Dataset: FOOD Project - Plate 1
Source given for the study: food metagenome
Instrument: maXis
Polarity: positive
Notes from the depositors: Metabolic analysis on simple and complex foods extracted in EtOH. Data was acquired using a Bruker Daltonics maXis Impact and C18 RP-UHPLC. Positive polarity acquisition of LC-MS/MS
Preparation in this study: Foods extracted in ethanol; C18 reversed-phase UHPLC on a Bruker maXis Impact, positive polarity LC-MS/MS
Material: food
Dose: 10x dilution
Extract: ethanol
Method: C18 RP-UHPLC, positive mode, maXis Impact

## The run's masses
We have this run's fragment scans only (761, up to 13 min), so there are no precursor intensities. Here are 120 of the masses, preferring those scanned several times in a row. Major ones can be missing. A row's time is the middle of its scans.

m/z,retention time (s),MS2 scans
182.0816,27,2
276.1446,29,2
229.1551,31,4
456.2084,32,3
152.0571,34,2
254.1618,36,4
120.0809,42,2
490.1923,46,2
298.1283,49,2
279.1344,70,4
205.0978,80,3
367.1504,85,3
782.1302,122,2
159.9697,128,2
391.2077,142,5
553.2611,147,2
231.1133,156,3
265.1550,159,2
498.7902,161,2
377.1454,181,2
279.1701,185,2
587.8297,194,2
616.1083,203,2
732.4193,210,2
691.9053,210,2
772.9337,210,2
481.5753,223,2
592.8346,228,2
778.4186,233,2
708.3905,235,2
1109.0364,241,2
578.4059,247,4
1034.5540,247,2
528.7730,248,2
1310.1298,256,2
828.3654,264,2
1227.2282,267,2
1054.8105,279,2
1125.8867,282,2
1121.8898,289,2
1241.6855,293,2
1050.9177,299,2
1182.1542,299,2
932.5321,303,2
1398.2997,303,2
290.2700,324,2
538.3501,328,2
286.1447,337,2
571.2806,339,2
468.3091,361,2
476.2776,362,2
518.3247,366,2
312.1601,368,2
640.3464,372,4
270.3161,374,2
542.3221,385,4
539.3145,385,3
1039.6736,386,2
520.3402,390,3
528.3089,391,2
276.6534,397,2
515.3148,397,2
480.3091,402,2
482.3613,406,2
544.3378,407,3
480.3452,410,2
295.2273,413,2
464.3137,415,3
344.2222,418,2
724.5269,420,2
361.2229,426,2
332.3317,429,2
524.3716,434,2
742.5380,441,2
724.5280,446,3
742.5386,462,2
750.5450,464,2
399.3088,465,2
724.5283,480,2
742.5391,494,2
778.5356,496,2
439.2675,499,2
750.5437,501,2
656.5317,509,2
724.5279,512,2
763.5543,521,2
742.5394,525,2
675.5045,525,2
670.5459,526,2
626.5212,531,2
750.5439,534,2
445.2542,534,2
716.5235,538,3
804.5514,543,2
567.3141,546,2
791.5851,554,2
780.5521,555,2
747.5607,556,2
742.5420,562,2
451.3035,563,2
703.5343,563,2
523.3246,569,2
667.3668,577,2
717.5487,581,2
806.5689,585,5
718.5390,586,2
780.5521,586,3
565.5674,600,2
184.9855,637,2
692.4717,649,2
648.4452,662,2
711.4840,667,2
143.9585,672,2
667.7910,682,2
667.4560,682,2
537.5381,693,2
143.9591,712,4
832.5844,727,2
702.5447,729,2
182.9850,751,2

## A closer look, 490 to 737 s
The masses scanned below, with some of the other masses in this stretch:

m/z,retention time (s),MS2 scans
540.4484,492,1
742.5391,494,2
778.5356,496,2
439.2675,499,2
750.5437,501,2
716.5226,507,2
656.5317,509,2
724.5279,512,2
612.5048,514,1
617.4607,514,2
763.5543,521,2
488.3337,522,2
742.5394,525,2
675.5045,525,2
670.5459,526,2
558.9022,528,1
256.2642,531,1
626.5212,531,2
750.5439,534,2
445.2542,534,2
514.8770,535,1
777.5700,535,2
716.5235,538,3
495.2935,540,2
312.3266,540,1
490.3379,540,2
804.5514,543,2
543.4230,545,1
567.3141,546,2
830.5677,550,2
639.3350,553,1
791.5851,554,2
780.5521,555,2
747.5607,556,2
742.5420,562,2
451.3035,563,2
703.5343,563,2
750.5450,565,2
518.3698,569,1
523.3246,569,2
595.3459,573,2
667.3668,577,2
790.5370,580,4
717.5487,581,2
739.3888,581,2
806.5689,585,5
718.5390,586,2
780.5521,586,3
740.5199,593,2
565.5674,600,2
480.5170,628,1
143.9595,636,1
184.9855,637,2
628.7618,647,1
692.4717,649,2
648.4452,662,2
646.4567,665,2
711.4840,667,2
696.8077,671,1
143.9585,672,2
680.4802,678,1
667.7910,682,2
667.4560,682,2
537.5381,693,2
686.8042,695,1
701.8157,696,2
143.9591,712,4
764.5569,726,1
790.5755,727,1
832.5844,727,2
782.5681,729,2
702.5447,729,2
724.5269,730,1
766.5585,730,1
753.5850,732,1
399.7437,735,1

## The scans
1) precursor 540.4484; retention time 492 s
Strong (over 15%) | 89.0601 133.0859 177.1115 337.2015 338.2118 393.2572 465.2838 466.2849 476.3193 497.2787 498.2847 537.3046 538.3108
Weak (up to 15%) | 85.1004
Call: Best ion formula, uncertain: C28H62NO8+. Much of the strong signal is not assigned to this ion.

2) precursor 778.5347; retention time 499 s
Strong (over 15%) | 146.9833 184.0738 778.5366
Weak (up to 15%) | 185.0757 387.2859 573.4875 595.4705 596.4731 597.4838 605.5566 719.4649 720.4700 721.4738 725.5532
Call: Lipid PC 36:6 (C44H76NO8P, [M+H]+); chains and positions are not fixed.
Assigned peaks:
- m/z 184.0738 C5H15NO4P+
- m/z 573.4875 C37H65O4+
- m/z 719.4649 C41H68O8P+
- m/z 778.5366 C44H77NO8P+ (precursor)

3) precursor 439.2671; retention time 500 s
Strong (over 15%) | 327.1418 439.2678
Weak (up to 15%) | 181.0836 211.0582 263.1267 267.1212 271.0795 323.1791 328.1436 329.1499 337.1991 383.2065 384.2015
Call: Ion C22H40NaO7+, likely [M+Na]+ of C22H40O7; structure open.
Assigned peaks:
- m/z 211.0582 C8H12NaO5+
- m/z 267.1212 C12H20NaO5+
- m/z 271.0795 C10H16NaO7+
- m/z 327.1418 C14H24NaO7+
- m/z 337.1991 C17H30NaO5+
- m/z 439.2678 C22H40NaO7+ (precursor)
Ranked candidates for C22H40O7 [M+Na]+:
- CCCCOC(=O)CC(O)(CC(=O)OCC(CC)CCCC)C(=O)OCCCC: 49%
- CCCCOC(=O)CC(O)(CC(=O)OCCCC)C(=O)OCC(CC)CCCC: 9%
- CCCCCCCCOC(=O)CC(O)(CC(=O)OCCCC)C(=O)OCCCC: 7%
- none of these: 35%

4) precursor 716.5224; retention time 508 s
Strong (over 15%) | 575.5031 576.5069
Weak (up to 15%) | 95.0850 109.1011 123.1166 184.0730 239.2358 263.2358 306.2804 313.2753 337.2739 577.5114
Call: The ion is C39H75NO8P+.
Assigned peaks:
- m/z 95.0850 C7H11+
- m/z 184.0730 C5H15NO4P+
- m/z 306.2804 C20H36NO+
- m/z 575.5031 C37H67O4+

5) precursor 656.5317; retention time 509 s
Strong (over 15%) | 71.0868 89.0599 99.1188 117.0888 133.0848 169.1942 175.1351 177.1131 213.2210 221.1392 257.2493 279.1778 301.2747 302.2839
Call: The ion is C34H74NO10+.
Assigned peaks:
- m/z 175.1351 C12H17N+•
- m/z 213.2210 C14H29O+
- m/z 301.2747 C18H37O3+
- m/z 302.2839 C21H36N+

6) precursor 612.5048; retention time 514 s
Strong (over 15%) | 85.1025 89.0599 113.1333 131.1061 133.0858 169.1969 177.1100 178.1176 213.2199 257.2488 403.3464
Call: [M+NH4]+ of C32H66O9; a weak lead is CCCCCCCCCCCCCCCCOCCOCCOCCOCCOCCOCCOCCOCCO or something close to it.

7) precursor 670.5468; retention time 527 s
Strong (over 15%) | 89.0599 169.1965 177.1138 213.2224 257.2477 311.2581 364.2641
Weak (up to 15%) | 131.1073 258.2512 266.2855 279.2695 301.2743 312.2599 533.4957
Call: By mass alone: 131.1073 C7H15O2+, 89.0599 C4H9O2+.

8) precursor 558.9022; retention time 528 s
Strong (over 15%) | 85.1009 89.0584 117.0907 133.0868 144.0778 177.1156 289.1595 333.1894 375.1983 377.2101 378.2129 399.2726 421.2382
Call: By mass alone: 133.0868 C6H13O3+, 85.1009 C6H13+.

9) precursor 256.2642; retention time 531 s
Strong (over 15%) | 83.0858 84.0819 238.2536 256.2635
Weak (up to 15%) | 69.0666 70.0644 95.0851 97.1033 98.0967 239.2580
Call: Ion C16H34NO+, likely [M+H]+ of C16H33NO; structure open. This scan alone may not settle the call.
Assigned peaks:
- m/z 70.0644 C4H8N+
- m/z 83.0858 C6H11+
- m/z 84.0819 C5H10N+
- m/z 95.0851 C7H11+
- m/z 98.0967 C6H12N+
- m/z 238.2536 C16H32N+
- m/z 256.2635 C16H34NO+ (precursor)
Ranked candidates for C16H33NO [M+H]+:
- 1-aminohexadec-3-en-2-ol, CCCCCCCCCCCCC=CC(O)CN: 8%
- 2-(tetradec-1-enylamino)ethanol, CCCCCCCCCCCCC=CNCCO: 3%
- none of these: 89%

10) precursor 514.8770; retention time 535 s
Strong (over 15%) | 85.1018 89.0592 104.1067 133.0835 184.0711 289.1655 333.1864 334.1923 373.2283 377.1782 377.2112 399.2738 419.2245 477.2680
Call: By mass alone: 104.1067 C5H14NO+, 89.0592 C4H9O2+, 85.1018 C6H13+.

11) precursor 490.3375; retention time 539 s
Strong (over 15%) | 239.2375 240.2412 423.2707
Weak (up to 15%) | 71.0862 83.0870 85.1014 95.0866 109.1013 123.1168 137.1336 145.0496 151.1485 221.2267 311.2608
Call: By mass alone: 123.1168 C9H15+, 109.1013 C8H13+. Ranked ion formulas (unconfirmed): C25H48NO8+, score 0.30.

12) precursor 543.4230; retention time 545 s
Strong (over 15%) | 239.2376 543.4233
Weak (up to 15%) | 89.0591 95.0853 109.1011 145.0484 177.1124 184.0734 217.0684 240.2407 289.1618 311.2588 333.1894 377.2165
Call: By mass alone: 109.1011 C8H13+, 95.0853 C7H11+.

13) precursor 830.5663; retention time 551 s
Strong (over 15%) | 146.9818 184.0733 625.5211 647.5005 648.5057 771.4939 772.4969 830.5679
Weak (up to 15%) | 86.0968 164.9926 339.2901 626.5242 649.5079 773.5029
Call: Probably PC 38:5, C46H82NO8P, as [M+Na]+. This scan alone may not settle the call.
Assigned peaks:
- m/z 86.0968 C5H12N+
- m/z 146.9818 C2H5NaO4P+
- m/z 164.9926 C2H7NaO5P+
- m/z 339.2901 C21H39O3+
- m/z 625.5211 C41H69O4+
- m/z 771.4939 C43H73NaO8P+
- m/z 830.5679 C46H82NNaO8P+ (precursor)

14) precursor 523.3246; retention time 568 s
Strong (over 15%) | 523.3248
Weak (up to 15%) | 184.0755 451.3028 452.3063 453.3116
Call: Ion C27H48NaO8+, likely [M+Na]+ of C27H48O8; structure open.
Assigned peaks:
- m/z 451.3028 C24H44NaO6+
- m/z 523.3248 C27H48NaO8+ (precursor)

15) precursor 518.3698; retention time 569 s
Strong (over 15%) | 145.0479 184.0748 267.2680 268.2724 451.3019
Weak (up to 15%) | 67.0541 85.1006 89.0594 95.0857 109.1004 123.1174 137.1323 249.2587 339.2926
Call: Comes out with scan 14, and together they fit one molecule, C27H48O8, as [M+Na]+ there and [M+NH4]+ here. The ion is then C27H52NO8+.
Assigned peaks:
- m/z 67.0541 C5H7+
- m/z 85.1006 C6H13+
- m/z 95.0857 C7H11+
- m/z 109.1004 C8H13+
- m/z 123.1174 C9H15+
- m/z 137.1323 C10H17+
- m/z 249.2587 C18H33+
- m/z 267.2680 C18H35O+

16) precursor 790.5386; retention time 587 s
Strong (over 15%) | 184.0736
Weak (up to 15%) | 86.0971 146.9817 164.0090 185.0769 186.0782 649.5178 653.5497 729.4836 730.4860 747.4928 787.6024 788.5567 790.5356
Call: Best ion formula, uncertain: C45H77NO8P+.
Assigned peaks:
- m/z 184.0736 C5H15NO4P+
- m/z 729.4836 C43H70O7P+
- m/z 790.5356 C45H77NO8P+ (precursor)

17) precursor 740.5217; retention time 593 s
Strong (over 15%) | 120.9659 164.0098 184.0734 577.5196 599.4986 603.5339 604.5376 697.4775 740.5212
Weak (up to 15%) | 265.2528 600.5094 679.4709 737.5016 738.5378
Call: The ion is C41H75NO8P+. This scan alone may not settle the call.
Assigned peaks:
- m/z 184.0734 C5H15NO4P+
- m/z 265.2528 C18H33O+
- m/z 577.5196 C37H69O4+
- m/z 603.5339 C39H71O4+
- m/z 679.4709 C39H68O7P+
- m/z 740.5212 C41H75NO8P+ (precursor)

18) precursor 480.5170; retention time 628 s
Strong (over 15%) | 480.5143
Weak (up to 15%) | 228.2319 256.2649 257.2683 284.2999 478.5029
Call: Best ion formula, uncertain: C32H66NO+. This scan alone may not settle the call.
Assigned peaks:
- m/z 228.2319 C14H30NO+
- m/z 256.2649 C16H34NO+
- m/z 480.5143 C32H66NO+ (precursor)
Ranked candidates for C32H65NO [M+H]+:
- N-octadecyltetradecanamide, CCCCCCCCCCCCCCCCCCNC(=O)CCCCCCCCCCCCC: 13%
- N-hexadecylhexadecanamide, CCCCCCCCCCCCCCCCNC(=O)CCCCCCCCCCCCCCC: 6%
- none of these: 81%

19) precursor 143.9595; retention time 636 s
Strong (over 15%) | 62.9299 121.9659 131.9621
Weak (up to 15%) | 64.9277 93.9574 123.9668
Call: Reads as inorganic or metal-containing ion.

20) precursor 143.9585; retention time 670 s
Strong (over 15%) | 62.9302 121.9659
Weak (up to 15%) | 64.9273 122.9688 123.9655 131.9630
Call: Reads as inorganic or metal-containing ion.

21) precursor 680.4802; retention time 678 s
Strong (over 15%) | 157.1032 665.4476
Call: Best ion formula, uncertain: C42H67NO4P+. This scan alone may not settle the call. Much of the strong signal is not assigned to this ion.

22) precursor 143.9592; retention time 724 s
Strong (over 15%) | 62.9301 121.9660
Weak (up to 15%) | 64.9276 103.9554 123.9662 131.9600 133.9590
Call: Reads as inorganic or metal-containing ion.

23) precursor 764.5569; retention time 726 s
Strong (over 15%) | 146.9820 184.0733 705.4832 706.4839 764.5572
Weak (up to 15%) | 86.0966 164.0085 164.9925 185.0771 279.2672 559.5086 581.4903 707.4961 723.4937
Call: Best ion formula, uncertain: C42H80NNaO7P+.
Assigned peaks:
- m/z 86.0966 C5H12N+
- m/z 146.9820 C2H5NaO4P+
- m/z 164.0085 C2H8NNaO4P+
- m/z 164.9925 C2H7NaO5P+
- m/z 279.2672 C17H36NaO+
- m/z 705.4832 C39H71NaO7P+
- m/z 764.5572 C42H80NNaO7P+ (precursor)

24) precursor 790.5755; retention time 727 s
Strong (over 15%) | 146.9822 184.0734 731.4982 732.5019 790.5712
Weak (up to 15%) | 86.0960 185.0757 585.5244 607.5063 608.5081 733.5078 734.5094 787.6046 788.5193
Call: Best ion formula, uncertain: C44H82NNaO7P+.
Assigned peaks:
- m/z 86.0960 C5H12N+
- m/z 146.9822 C2H5NaO4P+
- m/z 731.4982 C41H73NaO7P+
- m/z 790.5712 C44H82NNaO7P+ (precursor)

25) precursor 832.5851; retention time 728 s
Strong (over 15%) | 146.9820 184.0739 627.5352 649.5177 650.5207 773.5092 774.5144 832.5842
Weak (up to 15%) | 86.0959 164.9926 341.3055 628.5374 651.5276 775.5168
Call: Best ion formula, uncertain: C46H84NNaO8P+.
Assigned peaks:
- m/z 86.0959 C5H12N+
- m/z 146.9820 C2H5NaO4P+
- m/z 164.9926 C2H7NaO5P+
- m/z 341.3055 C21H41O3+
- m/z 773.5092 C43H75NaO8P+

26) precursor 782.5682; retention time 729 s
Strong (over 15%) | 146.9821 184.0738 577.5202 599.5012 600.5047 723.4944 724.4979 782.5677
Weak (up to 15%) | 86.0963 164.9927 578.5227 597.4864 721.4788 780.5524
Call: The ion is C42H82NNaO8P+.
Assigned peaks:
- m/z 86.0963 C5H12N+
- m/z 146.9821 C2H5NaO4P+
- m/z 164.9927 C2H7NaO5P+
- m/z 577.5202 C37H69O4+
- m/z 599.5012 C37H68NaO4+
- m/z 723.4944 C39H73NaO8P+
- m/z 782.5677 C42H82NNaO8P+ (precursor)

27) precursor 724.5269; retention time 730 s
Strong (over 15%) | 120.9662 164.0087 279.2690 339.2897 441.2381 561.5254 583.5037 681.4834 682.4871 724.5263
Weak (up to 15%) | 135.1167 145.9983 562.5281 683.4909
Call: Best ion formula, uncertain: C39H76NNaO7P+.
Assigned peaks:
- m/z 135.1167 C10H15+
- m/z 145.9983 C2H6NNaO3P+
- m/z 164.0087 C2H8NNaO4P+
- m/z 279.2690 C19H35O+
- m/z 339.2897 C21H39O3+
- m/z 441.2381 C21H39NaO6P+
- m/z 561.5254 C37H69O3+
- m/z 681.4834 C37H71NaO7P+
- m/z 724.5263 C39H76NNaO7P+ (precursor)

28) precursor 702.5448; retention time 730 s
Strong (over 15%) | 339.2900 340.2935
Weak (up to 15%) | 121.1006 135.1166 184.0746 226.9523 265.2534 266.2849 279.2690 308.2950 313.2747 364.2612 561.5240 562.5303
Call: The ion is C39H77NO7P+. Class: Glycerophospholipids.
Assigned peaks:
- m/z 184.0746 C5H15NO4P+
- m/z 265.2534 C18H33O+
- m/z 266.2849 C18H36N+
- m/z 279.2690 C19H35O+
- m/z 339.2900 C21H39O3+
- m/z 364.2612 C18H39NO4P+
- m/z 561.5240 C37H69O3+

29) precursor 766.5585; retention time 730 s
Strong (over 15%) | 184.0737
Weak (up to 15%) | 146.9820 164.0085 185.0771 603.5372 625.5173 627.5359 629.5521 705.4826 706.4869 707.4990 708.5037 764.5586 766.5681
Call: Ion C40H81NO10P+, likely [M+H]+ of C40H80NO10P; structure open. Class: Glycerophospholipids.
Assigned peaks:
- m/z 184.0737 C5H15NO4P+
- m/z 625.5173 C34H74O7P+
- m/z 766.5681 C40H81NO10P+ (precursor)

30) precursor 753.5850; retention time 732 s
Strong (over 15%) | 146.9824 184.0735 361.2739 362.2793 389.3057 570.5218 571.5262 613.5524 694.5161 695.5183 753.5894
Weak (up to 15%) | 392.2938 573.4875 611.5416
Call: No annotation.

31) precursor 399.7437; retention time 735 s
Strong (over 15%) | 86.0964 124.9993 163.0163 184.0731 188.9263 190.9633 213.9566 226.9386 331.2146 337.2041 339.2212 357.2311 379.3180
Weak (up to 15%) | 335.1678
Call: By mass alone: 86.0964 C5H12N+.

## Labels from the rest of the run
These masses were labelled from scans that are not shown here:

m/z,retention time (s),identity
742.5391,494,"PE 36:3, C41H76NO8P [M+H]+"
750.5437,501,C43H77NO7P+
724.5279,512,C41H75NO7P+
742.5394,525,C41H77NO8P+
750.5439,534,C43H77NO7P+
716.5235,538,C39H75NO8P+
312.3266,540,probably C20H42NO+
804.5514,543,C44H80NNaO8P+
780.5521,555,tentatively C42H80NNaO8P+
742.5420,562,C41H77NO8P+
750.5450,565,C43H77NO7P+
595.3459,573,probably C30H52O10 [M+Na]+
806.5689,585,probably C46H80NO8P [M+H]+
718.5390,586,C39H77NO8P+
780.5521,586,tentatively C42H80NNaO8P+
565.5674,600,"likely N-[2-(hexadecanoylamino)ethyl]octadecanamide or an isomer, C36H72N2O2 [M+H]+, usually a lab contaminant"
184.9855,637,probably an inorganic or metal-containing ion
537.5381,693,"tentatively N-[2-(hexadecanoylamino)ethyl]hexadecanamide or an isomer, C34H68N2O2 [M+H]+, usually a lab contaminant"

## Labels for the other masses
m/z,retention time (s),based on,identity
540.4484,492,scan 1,tentatively C28H62NO8+ (the spectrum may be mixed)
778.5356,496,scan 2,"PC 36:6, C44H76NO8P [M+H]+"
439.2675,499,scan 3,probably C22H40O7 [M+Na]+
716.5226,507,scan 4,C39H75NO8P+
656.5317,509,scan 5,C34H74NO10+
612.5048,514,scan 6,"tentatively CCCCCCCCCCCCCCCCOCCOCCOCCOCCOCCOCCOCCOCCO or an isomer, C32H66O9 [M+NH4]+, usually a lab contaminant"
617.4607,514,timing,"probably [M+Na]+ of the molecule that gives 612.5048 (tentatively CCCCCCCCCCCCCCCCOCCOCCOCCOCCOCCOCCOCCOCCO or an isomer), usually a lab contaminant"
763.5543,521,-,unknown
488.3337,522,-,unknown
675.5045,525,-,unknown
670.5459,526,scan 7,unknown
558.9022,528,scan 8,unknown
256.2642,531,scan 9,probably C16H33NO [M+H]+
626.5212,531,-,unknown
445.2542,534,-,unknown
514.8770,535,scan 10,unknown
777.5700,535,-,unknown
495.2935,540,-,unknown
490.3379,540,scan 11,unknown
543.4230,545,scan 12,unknown
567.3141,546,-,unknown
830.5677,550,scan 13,"likely PC 38:5, C46H82NO8P [M+Na]+"
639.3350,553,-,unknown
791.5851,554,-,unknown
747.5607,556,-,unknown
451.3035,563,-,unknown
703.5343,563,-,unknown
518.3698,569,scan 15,probably C27H48O8 [M+NH4]+
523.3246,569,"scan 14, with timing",probably [M+Na]+ of the molecule that gives 518.3698 (C27H48O8)
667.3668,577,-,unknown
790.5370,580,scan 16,tentatively C45H77NO8P+
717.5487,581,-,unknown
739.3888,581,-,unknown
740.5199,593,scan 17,probably C41H75NO8P+
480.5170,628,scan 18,tentatively C32H66NO+
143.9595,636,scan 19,probably an inorganic or metal-containing ion
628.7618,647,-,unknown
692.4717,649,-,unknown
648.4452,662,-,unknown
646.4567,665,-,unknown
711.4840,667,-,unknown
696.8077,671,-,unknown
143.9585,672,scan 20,probably an inorganic or metal-containing ion
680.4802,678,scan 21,tentatively C42H67NO4P+ (the spectrum may be mixed)
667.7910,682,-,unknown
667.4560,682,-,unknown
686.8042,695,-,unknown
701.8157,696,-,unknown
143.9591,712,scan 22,probably an inorganic or metal-containing ion
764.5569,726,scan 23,tentatively C42H80NNaO7P+
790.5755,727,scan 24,tentatively C44H82NNaO7P+
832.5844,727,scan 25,tentatively C46H84NNaO8P+
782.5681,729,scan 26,C42H82NNaO8P+
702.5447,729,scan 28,C39H77NO7P+
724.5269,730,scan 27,tentatively C39H76NNaO7P+
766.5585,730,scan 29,probably C40H80NO10P [M+H]+
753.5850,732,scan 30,unknown
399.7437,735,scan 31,unknown

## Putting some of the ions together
- At 514 s, 2 masses probably come from one molecule, tentatively CCCCCCCCCCCCCCCCOCCOCCOCCOCCOCCOCCOCCOCCO or an isomer (C32H66O9), usually a lab contaminant: 612.5048 [M+NH4]+ and 617.4607 [M+Na]+.
- At 569 s, 2 masses probably come from one molecule, C27H48O8: 518.3698 [M+NH4]+ and 523.3246 [M+Na]+.